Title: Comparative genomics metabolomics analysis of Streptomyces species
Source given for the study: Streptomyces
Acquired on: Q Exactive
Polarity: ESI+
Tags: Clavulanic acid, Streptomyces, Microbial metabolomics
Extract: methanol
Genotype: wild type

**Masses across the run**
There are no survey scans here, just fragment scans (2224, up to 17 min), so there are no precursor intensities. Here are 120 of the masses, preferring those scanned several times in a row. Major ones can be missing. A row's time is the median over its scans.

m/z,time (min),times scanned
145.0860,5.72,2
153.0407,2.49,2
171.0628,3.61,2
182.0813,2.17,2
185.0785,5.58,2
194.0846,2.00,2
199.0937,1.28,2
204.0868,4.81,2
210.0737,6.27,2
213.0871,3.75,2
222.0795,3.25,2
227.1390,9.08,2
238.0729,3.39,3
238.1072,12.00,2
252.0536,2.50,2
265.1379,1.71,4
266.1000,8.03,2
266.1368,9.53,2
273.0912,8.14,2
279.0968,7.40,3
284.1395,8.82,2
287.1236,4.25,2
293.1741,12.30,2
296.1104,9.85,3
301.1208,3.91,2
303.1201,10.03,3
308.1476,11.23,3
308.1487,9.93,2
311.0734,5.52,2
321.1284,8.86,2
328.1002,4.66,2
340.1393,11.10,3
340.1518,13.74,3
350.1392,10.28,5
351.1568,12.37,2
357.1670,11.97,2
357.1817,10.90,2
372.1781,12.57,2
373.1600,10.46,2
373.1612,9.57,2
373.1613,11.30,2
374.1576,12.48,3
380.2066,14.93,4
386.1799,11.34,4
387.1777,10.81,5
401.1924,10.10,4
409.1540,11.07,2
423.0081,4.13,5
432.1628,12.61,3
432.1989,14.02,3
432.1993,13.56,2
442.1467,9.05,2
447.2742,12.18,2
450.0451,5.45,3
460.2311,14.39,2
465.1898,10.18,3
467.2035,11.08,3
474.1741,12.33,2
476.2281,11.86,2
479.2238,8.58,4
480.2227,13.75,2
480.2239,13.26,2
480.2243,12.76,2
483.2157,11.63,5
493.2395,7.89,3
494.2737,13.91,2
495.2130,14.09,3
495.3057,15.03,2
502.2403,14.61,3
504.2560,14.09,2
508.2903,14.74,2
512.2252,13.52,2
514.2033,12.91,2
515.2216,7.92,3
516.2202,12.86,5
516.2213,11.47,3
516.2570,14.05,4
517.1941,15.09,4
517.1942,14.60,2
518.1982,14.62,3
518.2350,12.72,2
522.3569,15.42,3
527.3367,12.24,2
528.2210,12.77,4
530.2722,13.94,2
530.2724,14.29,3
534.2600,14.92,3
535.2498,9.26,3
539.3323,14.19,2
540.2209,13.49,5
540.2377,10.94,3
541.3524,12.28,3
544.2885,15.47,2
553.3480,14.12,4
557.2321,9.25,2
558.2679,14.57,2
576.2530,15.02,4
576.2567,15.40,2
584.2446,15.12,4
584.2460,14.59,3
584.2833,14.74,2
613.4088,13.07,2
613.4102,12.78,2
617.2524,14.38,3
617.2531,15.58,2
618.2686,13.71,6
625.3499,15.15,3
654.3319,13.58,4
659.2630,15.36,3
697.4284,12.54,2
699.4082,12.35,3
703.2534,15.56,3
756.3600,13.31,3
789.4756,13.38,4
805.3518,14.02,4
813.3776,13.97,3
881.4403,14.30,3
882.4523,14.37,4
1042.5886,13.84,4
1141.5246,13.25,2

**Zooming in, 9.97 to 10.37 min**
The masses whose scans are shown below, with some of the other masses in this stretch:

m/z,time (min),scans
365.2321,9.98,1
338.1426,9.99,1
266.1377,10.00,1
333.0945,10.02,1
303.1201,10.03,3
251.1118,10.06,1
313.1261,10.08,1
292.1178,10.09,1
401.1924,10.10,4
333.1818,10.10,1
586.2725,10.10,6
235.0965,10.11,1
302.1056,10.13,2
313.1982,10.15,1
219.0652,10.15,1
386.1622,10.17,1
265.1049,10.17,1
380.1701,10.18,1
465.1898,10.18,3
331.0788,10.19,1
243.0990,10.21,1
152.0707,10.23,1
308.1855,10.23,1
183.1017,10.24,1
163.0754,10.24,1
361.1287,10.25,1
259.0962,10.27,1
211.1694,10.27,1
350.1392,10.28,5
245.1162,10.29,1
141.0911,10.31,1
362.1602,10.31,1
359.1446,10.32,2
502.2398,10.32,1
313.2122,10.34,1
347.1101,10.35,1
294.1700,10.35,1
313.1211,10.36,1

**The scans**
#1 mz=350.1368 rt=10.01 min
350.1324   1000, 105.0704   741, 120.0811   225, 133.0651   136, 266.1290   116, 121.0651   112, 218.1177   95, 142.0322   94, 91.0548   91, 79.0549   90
Small ions: 121.0651 C8H9O+, 120.0811 C8H10N+, 105.0704 C8H9+, 91.0548 C7H7+, 79.0549 C6H7+. No confident formula. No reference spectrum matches.

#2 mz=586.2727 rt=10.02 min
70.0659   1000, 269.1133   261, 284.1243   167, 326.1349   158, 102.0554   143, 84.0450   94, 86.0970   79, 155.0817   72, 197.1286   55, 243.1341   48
C25H40N5O11+; most likely C25H39N5O11 as [M+H]+. No structure assigned.
Peak formulas, by exact mass:
- 70.0659: C4H8N+
- 84.0450: C4H6NO+
- 86.0970: C5H12N+
- 102.0554: C4H8NO2+
- 155.0817: C7H11N2O2+
- 197.1286: C10H17N2O2+
- 243.1341: C11H19N2O4+
- 269.1133: C12H17N2O5+
- 284.1243: C12H18N3O5+
- 326.1349: C14H20N3O6+

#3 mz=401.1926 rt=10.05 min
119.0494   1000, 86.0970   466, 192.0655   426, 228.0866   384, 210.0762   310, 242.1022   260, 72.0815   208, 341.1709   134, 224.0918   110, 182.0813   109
Ion formula probably C18H29N2O8+.
Peak formulas, by exact mass:
- 72.0815: C4H10N+
- 86.0970: C5H12N+
- 119.0494: C8H7O+
- 182.0813: C9H12NO3+
- 192.0655: C10H10NO3+
- 210.0762: C10H12NO4+
- 224.0918: C11H14NO4+
- 228.0866: C10H14NO5+
- 242.1022: C11H16NO5+
- 341.1709: C16H25N2O6+

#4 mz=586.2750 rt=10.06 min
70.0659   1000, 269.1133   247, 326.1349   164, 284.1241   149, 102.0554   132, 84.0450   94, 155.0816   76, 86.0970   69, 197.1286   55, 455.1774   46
C25H40N5O11+; most likely C25H39N5O11 as [M+H]+. No structure assigned.
Peak formulas, by exact mass:
- 70.0659: C4H8N+
- 84.0450: C4H6NO+
- 86.0970: C5H12N+
- 102.0554: C4H8NO2+
- 155.0816: C7H11N2O2+
- 197.1286: C10H17N2O2+
- 269.1133: C12H17N2O5+
- 284.1241: C12H18N3O5+
- 326.1349: C14H20N3O6+
- 455.1774: C19H27N4O9+

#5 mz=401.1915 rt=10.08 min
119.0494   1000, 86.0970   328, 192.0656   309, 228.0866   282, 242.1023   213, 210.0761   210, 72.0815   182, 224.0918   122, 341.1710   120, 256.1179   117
Ion formula probably C18H29N2O8+.
Peak formulas, by exact mass:
- 72.0815: C4H10N+
- 86.0970: C5H12N+
- 119.0494: C8H7O+
- 192.0656: C10H10NO3+
- 210.0761: C10H12NO4+
- 224.0918: C11H14NO4+
- 228.0866: C10H14NO5+
- 242.1023: C11H16NO5+
- 256.1179: C12H18NO5+
- 341.1710: C16H25N2O6+

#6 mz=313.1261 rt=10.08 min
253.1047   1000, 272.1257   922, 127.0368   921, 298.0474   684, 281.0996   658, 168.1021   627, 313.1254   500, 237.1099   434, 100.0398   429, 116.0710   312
Neutral losses: CH4O to 281.0996, C2H4O2 to 253.1047. Small ions: 116.0710 C5H10NO2+, 100.0398 C4H6NO2+. No confident formula. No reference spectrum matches.

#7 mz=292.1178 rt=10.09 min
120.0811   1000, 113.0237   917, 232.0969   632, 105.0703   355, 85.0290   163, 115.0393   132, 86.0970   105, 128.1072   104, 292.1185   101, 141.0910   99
C15H18NO5+; most likely C15H17NO5 as [M+H]+. No structure assigned.
Possible structures for C15H17NO5 [M+H]+ (probability):
- COC(=O)C=CC(=O)NC(Cc1ccccc1)C(=O)OC (in silico) (0.13)
- something else (0.87)
Peak formulas, by exact mass:
- 85.0290: C4H5O2+
- 86.0970: C5H12N+
- 105.0703: C8H9+
- 113.0237: C5H5O3+
- 115.0393: C5H7O3+
- 120.0811: C8H10N+
- 128.1072: C7H14NO+
- 141.0910: C8H13O2+
- 232.0969: C13H14NO3+
- 292.1185: C15H18NO5+ (precursor)

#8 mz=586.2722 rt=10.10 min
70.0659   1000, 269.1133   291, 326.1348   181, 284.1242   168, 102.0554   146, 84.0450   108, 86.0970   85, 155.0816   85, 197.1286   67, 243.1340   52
C25H40N5O11+; most likely C25H39N5O11 as [M+H]+. No structure assigned.
Peak formulas, by exact mass:
- 70.0659: C4H8N+
- 84.0450: C4H6NO+
- 86.0970: C5H12N+
- 102.0554: C4H8NO2+
- 155.0816: C7H11N2O2+
- 197.1286: C10H17N2O2+
- 243.1340: C11H19N2O4+
- 269.1133: C12H17N2O5+
- 284.1242: C12H18N3O5+
- 326.1348: C14H20N3O6+

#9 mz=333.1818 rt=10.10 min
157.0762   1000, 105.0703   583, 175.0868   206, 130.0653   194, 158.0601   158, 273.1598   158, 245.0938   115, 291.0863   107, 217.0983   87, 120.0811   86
Ion formula probably C18H25N2O4+. A better scan would help confirm this.
Peak formulas, by exact mass:
- 105.0703: C8H9+
- 120.0811: C8H10N+
- 130.0653: C9H8N+
- 157.0762: C10H9N2+
- 158.0601: C10H8NO+
- 175.0868: C10H11N2O+
- 217.0983: C12H13N2O2+
- 273.1598: C16H21N2O2+

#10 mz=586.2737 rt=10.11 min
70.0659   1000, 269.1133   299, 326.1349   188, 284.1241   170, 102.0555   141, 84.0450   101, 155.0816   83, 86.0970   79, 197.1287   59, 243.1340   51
C25H40N5O11+; most likely C25H39N5O11 as [M+H]+. No structure assigned.
Peak formulas, by exact mass:
- 70.0659: C4H8N+
- 84.0450: C4H6NO+
- 86.0970: C5H12N+
- 102.0555: C4H8NO2+
- 155.0816: C7H11N2O2+
- 197.1287: C10H17N2O2+
- 243.1340: C11H19N2O4+
- 269.1133: C12H17N2O5+
- 284.1241: C12H18N3O5+
- 326.1349: C14H20N3O6+

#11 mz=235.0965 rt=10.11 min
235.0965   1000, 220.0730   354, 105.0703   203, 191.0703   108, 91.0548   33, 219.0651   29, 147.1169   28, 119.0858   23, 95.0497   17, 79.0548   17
The ion is C13H15O4+. A better scan would help confirm this.
Peak formulas, by exact mass:
- 79.0548: C6H7+
- 91.0548: C7H7+
- 95.0497: C6H7O+
- 105.0703: C8H9+
- 119.0858: C9H11+
- 147.1169: C11H15+
- 191.0703: C11H11O3+
- 219.0651: C12H11O4+
- 220.0730: C12H12O4+•
- 235.0965: C13H15O4+ (precursor)

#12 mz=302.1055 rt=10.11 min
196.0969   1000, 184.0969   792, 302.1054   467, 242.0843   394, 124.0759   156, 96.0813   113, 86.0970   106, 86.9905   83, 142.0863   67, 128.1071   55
Ion formula probably C13H20NO5S+.
Peak formulas, by exact mass:
- 86.0970: C5H12N+
- 86.9905: C3H3OS+
- 96.0813: C6H10N+
- 124.0759: C7H10NO+
- 128.1071: C7H14NO+
- 142.0863: C7H12NO2+
- 184.0969: C9H14NO3+
- 196.0969: C10H14NO3+
- 242.0843: C11H16NO3S+
- 302.1054: C13H20NO5S+ (precursor)

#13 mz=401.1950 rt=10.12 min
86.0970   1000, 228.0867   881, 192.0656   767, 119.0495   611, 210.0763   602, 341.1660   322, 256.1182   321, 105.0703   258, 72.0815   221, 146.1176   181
Small ions: 146.1176 C7H16NO2+, 105.0703 C8H9+, 86.0970 C5H12N+, 72.0815 C4H10N+. No confident formula. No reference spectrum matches.

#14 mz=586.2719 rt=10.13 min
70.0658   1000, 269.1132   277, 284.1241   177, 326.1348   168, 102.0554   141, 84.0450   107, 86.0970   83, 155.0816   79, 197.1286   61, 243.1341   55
C25H40N5O11+; most likely C25H39N5O11 as [M+H]+. No structure assigned.
Peak formulas, by exact mass:
- 70.0658: C4H8N+
- 84.0450: C4H6NO+
- 86.0970: C5H12N+
- 102.0554: C4H8NO2+
- 155.0816: C7H11N2O2+
- 197.1286: C10H17N2O2+
- 243.1341: C11H19N2O4+
- 269.1132: C12H17N2O5+
- 284.1241: C12H18N3O5+
- 326.1348: C14H20N3O6+

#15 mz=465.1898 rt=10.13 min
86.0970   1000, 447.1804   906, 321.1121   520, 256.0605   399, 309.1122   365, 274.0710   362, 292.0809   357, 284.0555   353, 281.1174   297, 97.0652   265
Neutral losses: H2O to 447.1804. Candidate ion formulas, none certain: C21H30N4O6P+ 0.60; C26H26N4NaO3+ 0.21. Top candidate: [M+H]+ of C21H29N4O6P. If C21H30N4O6P+: assigned ions: 447.1804 C21H28N4O5P+, 97.0652 C6H9O+, 86.0970 C5H12N+. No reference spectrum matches.

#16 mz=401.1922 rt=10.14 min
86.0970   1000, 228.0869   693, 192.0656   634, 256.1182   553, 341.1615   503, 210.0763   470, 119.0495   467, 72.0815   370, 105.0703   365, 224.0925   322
Ion formula probably C18H29N2O8+.
Peak formulas, by exact mass:
- 72.0815: C4H10N+
- 86.0970: C5H12N+
- 105.0703: C8H9+
- 119.0495: C8H7O+
- 192.0656: C10H10NO3+
- 210.0763: C10H12NO4+
- 224.0925: C11H14NO4+
- 228.0869: C10H14NO5+
- 256.1182: C12H18NO5+

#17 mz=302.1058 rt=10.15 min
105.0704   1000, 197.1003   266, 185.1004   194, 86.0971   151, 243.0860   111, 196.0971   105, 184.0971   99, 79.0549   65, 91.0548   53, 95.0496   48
Ion formula probably C13H20NO5S+.
Peak formulas, by exact mass:
- 79.0549: C6H7+
- 86.0971: C5H12N+
- 91.0548: C7H7+
- 95.0496: C6H7O+
- 105.0704: C8H9+
- 184.0971: C9H14NO3+
- 185.1004: C10H17OS+
- 196.0971: C10H14NO3+
- 197.1003: C11H17OS+

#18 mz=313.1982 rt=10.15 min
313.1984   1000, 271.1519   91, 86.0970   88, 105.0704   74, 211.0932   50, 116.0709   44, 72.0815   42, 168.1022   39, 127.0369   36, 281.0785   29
Neutral losses: C3H6 to 271.1519. Small ions: 105.0704 C8H9+, 86.0970 C5H12N+. No confident formula. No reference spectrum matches.

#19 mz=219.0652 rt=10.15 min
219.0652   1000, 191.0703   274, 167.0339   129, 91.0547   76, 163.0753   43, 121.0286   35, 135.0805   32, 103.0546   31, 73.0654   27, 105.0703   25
The ion is C12H11O4+.
Peak formulas, by exact mass:
- 91.0547: C7H7+
- 103.0546: C8H7+
- 105.0703: C8H9+
- 121.0286: C7H5O2+
- 135.0805: C9H11O+
- 163.0753: C10H11O2+
- 167.0339: C8H7O4+
- 191.0703: C11H11O3+
- 219.0652: C12H11O4+ (precursor)

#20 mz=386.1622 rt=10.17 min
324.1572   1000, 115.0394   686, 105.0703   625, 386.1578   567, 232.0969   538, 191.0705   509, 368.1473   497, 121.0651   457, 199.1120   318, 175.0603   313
Small ions: 121.0651 C8H9O+, 115.0394 C5H7O3+, 105.0703 C8H9+. Candidate ion formulas, none certain: C18H28NO6S+ 0.45. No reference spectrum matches.

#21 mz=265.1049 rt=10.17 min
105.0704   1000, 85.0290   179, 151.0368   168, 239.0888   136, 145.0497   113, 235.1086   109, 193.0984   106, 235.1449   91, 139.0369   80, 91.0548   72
Ion formula probably C12H18NaO5+.
Peak formulas, by exact mass:
- 85.0290: C4H5O2+
- 91.0548: C7H7+
- 105.0704: C8H9+
- 139.0369: C5H8NaO3+
- 145.0497: C6H9O4+
- 151.0368: C6H8NaO3+
- 239.0888: C10H16NaO5+

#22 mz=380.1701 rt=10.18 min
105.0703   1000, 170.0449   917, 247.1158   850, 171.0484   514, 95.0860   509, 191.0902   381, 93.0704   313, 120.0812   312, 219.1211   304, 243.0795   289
Ion formula probably C19H26NO7+.
Peak formulas, by exact mass:
- 93.0704: C7H9+
- 95.0860: C7H11+
- 105.0703: C8H9+
- 170.0449: C7H8NO4+

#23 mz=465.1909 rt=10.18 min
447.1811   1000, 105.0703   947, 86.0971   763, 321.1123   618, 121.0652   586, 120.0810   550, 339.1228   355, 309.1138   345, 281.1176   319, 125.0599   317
Neutral losses: H2O to 447.1811. Small ions: 125.0599 C7H9O2+, 121.0652 C8H9O+, 120.0810 C8H10N+, 105.0703 C8H9+, 86.0971 C5H12N+. No confident formula. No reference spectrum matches.

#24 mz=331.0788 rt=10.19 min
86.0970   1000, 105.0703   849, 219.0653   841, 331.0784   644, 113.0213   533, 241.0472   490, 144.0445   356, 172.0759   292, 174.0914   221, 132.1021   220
Small ions: 132.1021 C6H14NO2+, 105.0703 C8H9+, 86.0970 C5H12N+. No confident formula. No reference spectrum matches.

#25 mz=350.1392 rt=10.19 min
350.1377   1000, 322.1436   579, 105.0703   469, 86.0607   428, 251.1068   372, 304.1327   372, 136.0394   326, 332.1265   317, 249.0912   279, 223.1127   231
The ion is C21H20NO4+.
Peak formulas, by exact mass:
- 86.0607: C4H8NO+
- 105.0703: C8H9+
- 136.0394: C7H6NO2+
- 223.1127: C16H15O+
- 249.0912: C17H13O2+
- 251.1068: C17H15O2+
- 322.1436: C20H20NO3+
- 350.1377: C21H20NO4+ (precursor)

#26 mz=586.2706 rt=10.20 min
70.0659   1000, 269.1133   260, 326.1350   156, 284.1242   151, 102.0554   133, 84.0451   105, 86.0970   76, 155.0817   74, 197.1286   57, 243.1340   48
C25H40N5O11+; most likely C25H39N5O11 as [M+H]+. No structure assigned.
Peak formulas, by exact mass:
- 70.0659: C4H8N+
- 84.0451: C4H6NO+
- 86.0970: C5H12N+
- 102.0554: C4H8NO2+
- 155.0817: C7H11N2O2+
- 197.1286: C10H17N2O2+
- 243.1340: C11H19N2O4+
- 269.1133: C12H17N2O5+
- 284.1242: C12H18N3O5+
- 326.1350: C14H20N3O6+

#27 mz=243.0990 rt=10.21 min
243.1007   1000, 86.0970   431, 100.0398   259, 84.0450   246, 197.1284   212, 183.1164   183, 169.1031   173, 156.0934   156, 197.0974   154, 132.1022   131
Small ions: 132.1022 C6H14NO2+, 100.0398 C4H6NO2+, 86.0970 C5H12N+, 84.0450 C4H6NO+. No confident formula. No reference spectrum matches.

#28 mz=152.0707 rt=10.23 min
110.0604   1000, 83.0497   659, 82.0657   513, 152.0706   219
The ion is C8H10NO2+. Class: Furans.
Peak formulas, by exact mass:
- 82.0657: C5H8N+
- 83.0497: C5H7O+
- 110.0604: C6H8NO+
- 152.0706: C8H10NO2+ (precursor)

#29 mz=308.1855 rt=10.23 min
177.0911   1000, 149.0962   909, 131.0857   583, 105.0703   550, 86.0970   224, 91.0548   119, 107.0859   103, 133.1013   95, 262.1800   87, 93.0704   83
[M+H]+ of C-7-methyl substituted CFA-Ile (C17H25NO4); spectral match. C1(C(=O)NC(C(=O)O)C(C)CC)=CC(C)CC2C(=O)CCC12 Stereochemistry is not determined.
Peak formulas, by exact mass:
- 86.0970: C5H12N+
- 91.0548: C7H7+
- 93.0704: C7H9+
- 105.0703: C8H9+
- 107.0859: C8H11+
- 131.0857: C10H11+
- 133.1013: C10H13+
- 149.0962: C10H13O+
- 177.0911: C11H13O2+
- 262.1800: C16H24NO2+

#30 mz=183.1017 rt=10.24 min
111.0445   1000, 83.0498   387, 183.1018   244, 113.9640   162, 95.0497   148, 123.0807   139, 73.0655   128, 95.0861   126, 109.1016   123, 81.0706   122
The ion is C10H15O3+.
Possible structures for C10H14O3 [M+H]+ (probability):
- 4,5-dimethyl-2-(5-methylfuran-2-yl)-1,3-dioxolane, Cc1ccc(C2OC(C)C(C)O2)o1 (in silico) (0.19)
- [5-(cyclopropylmethoxymethyl)furan-2-yl]methanol, OCc1ccc(COCC2CC2)o1 (0.03)
- something else (0.78)
Peak formulas, by exact mass:
- 73.0655: C4H9O+
- 81.0706: C6H9+
- 83.0498: C5H7O+
- 95.0497: C6H7O+
- 95.0861: C7H11+
- 109.1016: C8H13+
- 111.0445: C6H7O2+
- 123.0807: C8H11O+
- 183.1018: C10H15O3+ (precursor)

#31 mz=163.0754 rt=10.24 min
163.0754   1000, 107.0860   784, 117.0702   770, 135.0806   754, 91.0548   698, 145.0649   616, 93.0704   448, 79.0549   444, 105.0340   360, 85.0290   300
The ion is C10H11O2+.
Peak formulas, by exact mass:
- 79.0549: C6H7+
- 85.0290: C4H5O2+
- 91.0548: C7H7+
- 93.0704: C7H9+
- 105.0340: C7H5O+
- 107.0860: C8H11+
- 117.0702: C9H9+
- 135.0806: C9H11O+
- 145.0649: C10H9O+
- 163.0754: C10H11O2+ (precursor)

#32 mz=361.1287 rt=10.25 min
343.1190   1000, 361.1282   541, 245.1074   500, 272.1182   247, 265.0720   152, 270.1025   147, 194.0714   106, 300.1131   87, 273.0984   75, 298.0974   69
Neutral losses: H2O to 343.1190. Candidate ion formulas, none certain: C20H17N4O3+ 0.21. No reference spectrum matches.

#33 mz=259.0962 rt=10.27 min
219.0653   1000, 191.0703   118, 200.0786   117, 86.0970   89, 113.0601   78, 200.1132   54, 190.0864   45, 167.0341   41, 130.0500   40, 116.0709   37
Ion formula probably C15H15O4+.
Peak formulas, by exact mass:
- 113.0601: C6H9O2+
- 167.0341: C8H7O4+
- 191.0703: C11H11O3+
- 219.0653: C12H11O4+

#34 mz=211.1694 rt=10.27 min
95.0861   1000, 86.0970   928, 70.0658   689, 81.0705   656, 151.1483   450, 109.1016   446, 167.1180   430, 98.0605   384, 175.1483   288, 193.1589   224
Neutral losses: H2O to 193.1589, 2 H2O to 175.1483, C2H4O2 to 151.1483. Small ions: 167.1180 C9H15N2O+, 151.1483 C11H19+, 109.1016 C8H13+, 95.0861 C7H11+, 81.0705 C6H9+. No confident formula. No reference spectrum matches.

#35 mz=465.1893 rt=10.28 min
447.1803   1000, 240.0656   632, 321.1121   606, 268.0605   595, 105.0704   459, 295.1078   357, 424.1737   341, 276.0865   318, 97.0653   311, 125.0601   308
Neutral losses: H2O to 447.1803. Small ions: 125.0601 C7H9O2+, 105.0704 C8H9+, 97.0653 C6H9O+. Candidate ion formulas, none certain: C21H30N4O6P+ 0.11. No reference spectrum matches.

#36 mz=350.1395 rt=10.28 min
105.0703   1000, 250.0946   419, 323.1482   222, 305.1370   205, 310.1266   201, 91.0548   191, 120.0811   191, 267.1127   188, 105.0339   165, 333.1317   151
Ion formula probably C21H20NO4+. A better scan would help confirm this.
Peak formulas, by exact mass:
- 91.0548: C7H7+
- 105.0339: C7H5O+
- 105.0703: C8H9+
- 120.0811: C8H10N+

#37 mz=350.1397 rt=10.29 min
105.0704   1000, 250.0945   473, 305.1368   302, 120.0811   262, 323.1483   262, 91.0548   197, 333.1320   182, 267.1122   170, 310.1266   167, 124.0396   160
Ion formula probably C21H20NO4+. A better scan would help confirm this.
Peak formulas, by exact mass:
- 91.0548: C7H7+
- 105.0704: C8H9+
- 120.0811: C8H10N+
- 124.0396: C6H6NO2+

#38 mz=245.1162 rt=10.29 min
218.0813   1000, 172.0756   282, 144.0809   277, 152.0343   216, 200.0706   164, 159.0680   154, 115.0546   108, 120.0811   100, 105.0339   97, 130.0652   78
Small ions: 120.0811 C8H10N+, 115.0546 C9H7+. No confident formula. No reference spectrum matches.

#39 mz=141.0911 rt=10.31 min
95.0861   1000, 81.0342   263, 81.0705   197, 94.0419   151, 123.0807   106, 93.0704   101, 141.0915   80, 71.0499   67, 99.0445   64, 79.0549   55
The ion is C8H13O2+.
Peak formulas, by exact mass:
- 71.0499: C4H7O+
- 79.0549: C6H7+
- 81.0342: C5H5O+
- 81.0705: C6H9+
- 93.0704: C7H9+
- 94.0419: C6H6O+•
- 95.0861: C7H11+
- 99.0445: C5H7O2+
- 123.0807: C8H11O+
- 141.0915: C8H13O2+ (precursor)

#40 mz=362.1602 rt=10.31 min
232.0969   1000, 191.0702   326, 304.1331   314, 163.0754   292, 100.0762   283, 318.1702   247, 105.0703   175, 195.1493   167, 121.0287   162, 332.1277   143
C19H24NO6+; most likely C19H23NO6 as [M+H]+. No structure assigned.
Peak formulas, by exact mass:
- 100.0762: C5H10NO+
- 105.0703: C8H9+
- 121.0287: C7H5O2+
- 163.0754: C10H11O2+
- 191.0702: C11H11O3+
- 232.0969: C13H14NO3+
- 318.1702: C18H24NO4+

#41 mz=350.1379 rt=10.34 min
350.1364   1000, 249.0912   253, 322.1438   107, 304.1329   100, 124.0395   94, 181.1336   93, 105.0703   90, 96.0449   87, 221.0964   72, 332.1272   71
Likely calcium adduct ion: CaC15H24N3O4+.

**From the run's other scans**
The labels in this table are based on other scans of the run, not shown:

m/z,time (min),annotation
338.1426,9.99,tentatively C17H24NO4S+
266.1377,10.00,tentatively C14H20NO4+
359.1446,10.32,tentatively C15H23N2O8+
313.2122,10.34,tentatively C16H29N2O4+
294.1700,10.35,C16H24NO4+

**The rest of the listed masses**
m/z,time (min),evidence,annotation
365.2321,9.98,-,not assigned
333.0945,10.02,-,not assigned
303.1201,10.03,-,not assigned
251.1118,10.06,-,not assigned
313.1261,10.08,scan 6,not assigned
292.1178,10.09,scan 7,probably C15H17NO5 [M+H]+
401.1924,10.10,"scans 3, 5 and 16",tentatively C18H29N2O8+
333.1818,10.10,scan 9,tentatively C18H25N2O4+
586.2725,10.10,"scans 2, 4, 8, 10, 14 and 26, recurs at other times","probably C25H39N5O11 [M+H]+ (perhaps background, or a peak's tail)"
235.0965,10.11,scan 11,probably C13H15O4+
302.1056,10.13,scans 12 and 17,tentatively C13H20NO5S+
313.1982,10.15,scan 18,not assigned
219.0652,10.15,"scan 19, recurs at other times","C12H11O4+ (perhaps background, or a peak's tail)"
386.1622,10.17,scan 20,not assigned
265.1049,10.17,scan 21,tentatively C12H18NaO5+
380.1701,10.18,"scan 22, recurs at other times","tentatively C19H26NO7+ (perhaps background, or a peak's tail)"
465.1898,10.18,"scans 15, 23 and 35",not assigned
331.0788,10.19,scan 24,not assigned
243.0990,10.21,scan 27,not assigned
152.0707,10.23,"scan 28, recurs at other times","C8H10NO2+ (perhaps background, or a peak's tail)"
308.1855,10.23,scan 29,"putatively C-7-methyl substituted CFA-Ile or an isomer, C17H25NO4 [M+H]+"
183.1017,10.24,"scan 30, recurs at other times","C10H15O3+ (perhaps background, or a peak's tail)"
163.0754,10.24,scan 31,C10H11O2+
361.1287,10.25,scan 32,not assigned
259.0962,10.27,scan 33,tentatively C15H15O4+
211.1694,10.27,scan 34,not assigned
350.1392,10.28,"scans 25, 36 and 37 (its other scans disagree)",C21H20NO4+
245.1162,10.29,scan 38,not assigned
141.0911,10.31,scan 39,C8H13O2+
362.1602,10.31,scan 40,probably C19H23NO6 [M+H]+
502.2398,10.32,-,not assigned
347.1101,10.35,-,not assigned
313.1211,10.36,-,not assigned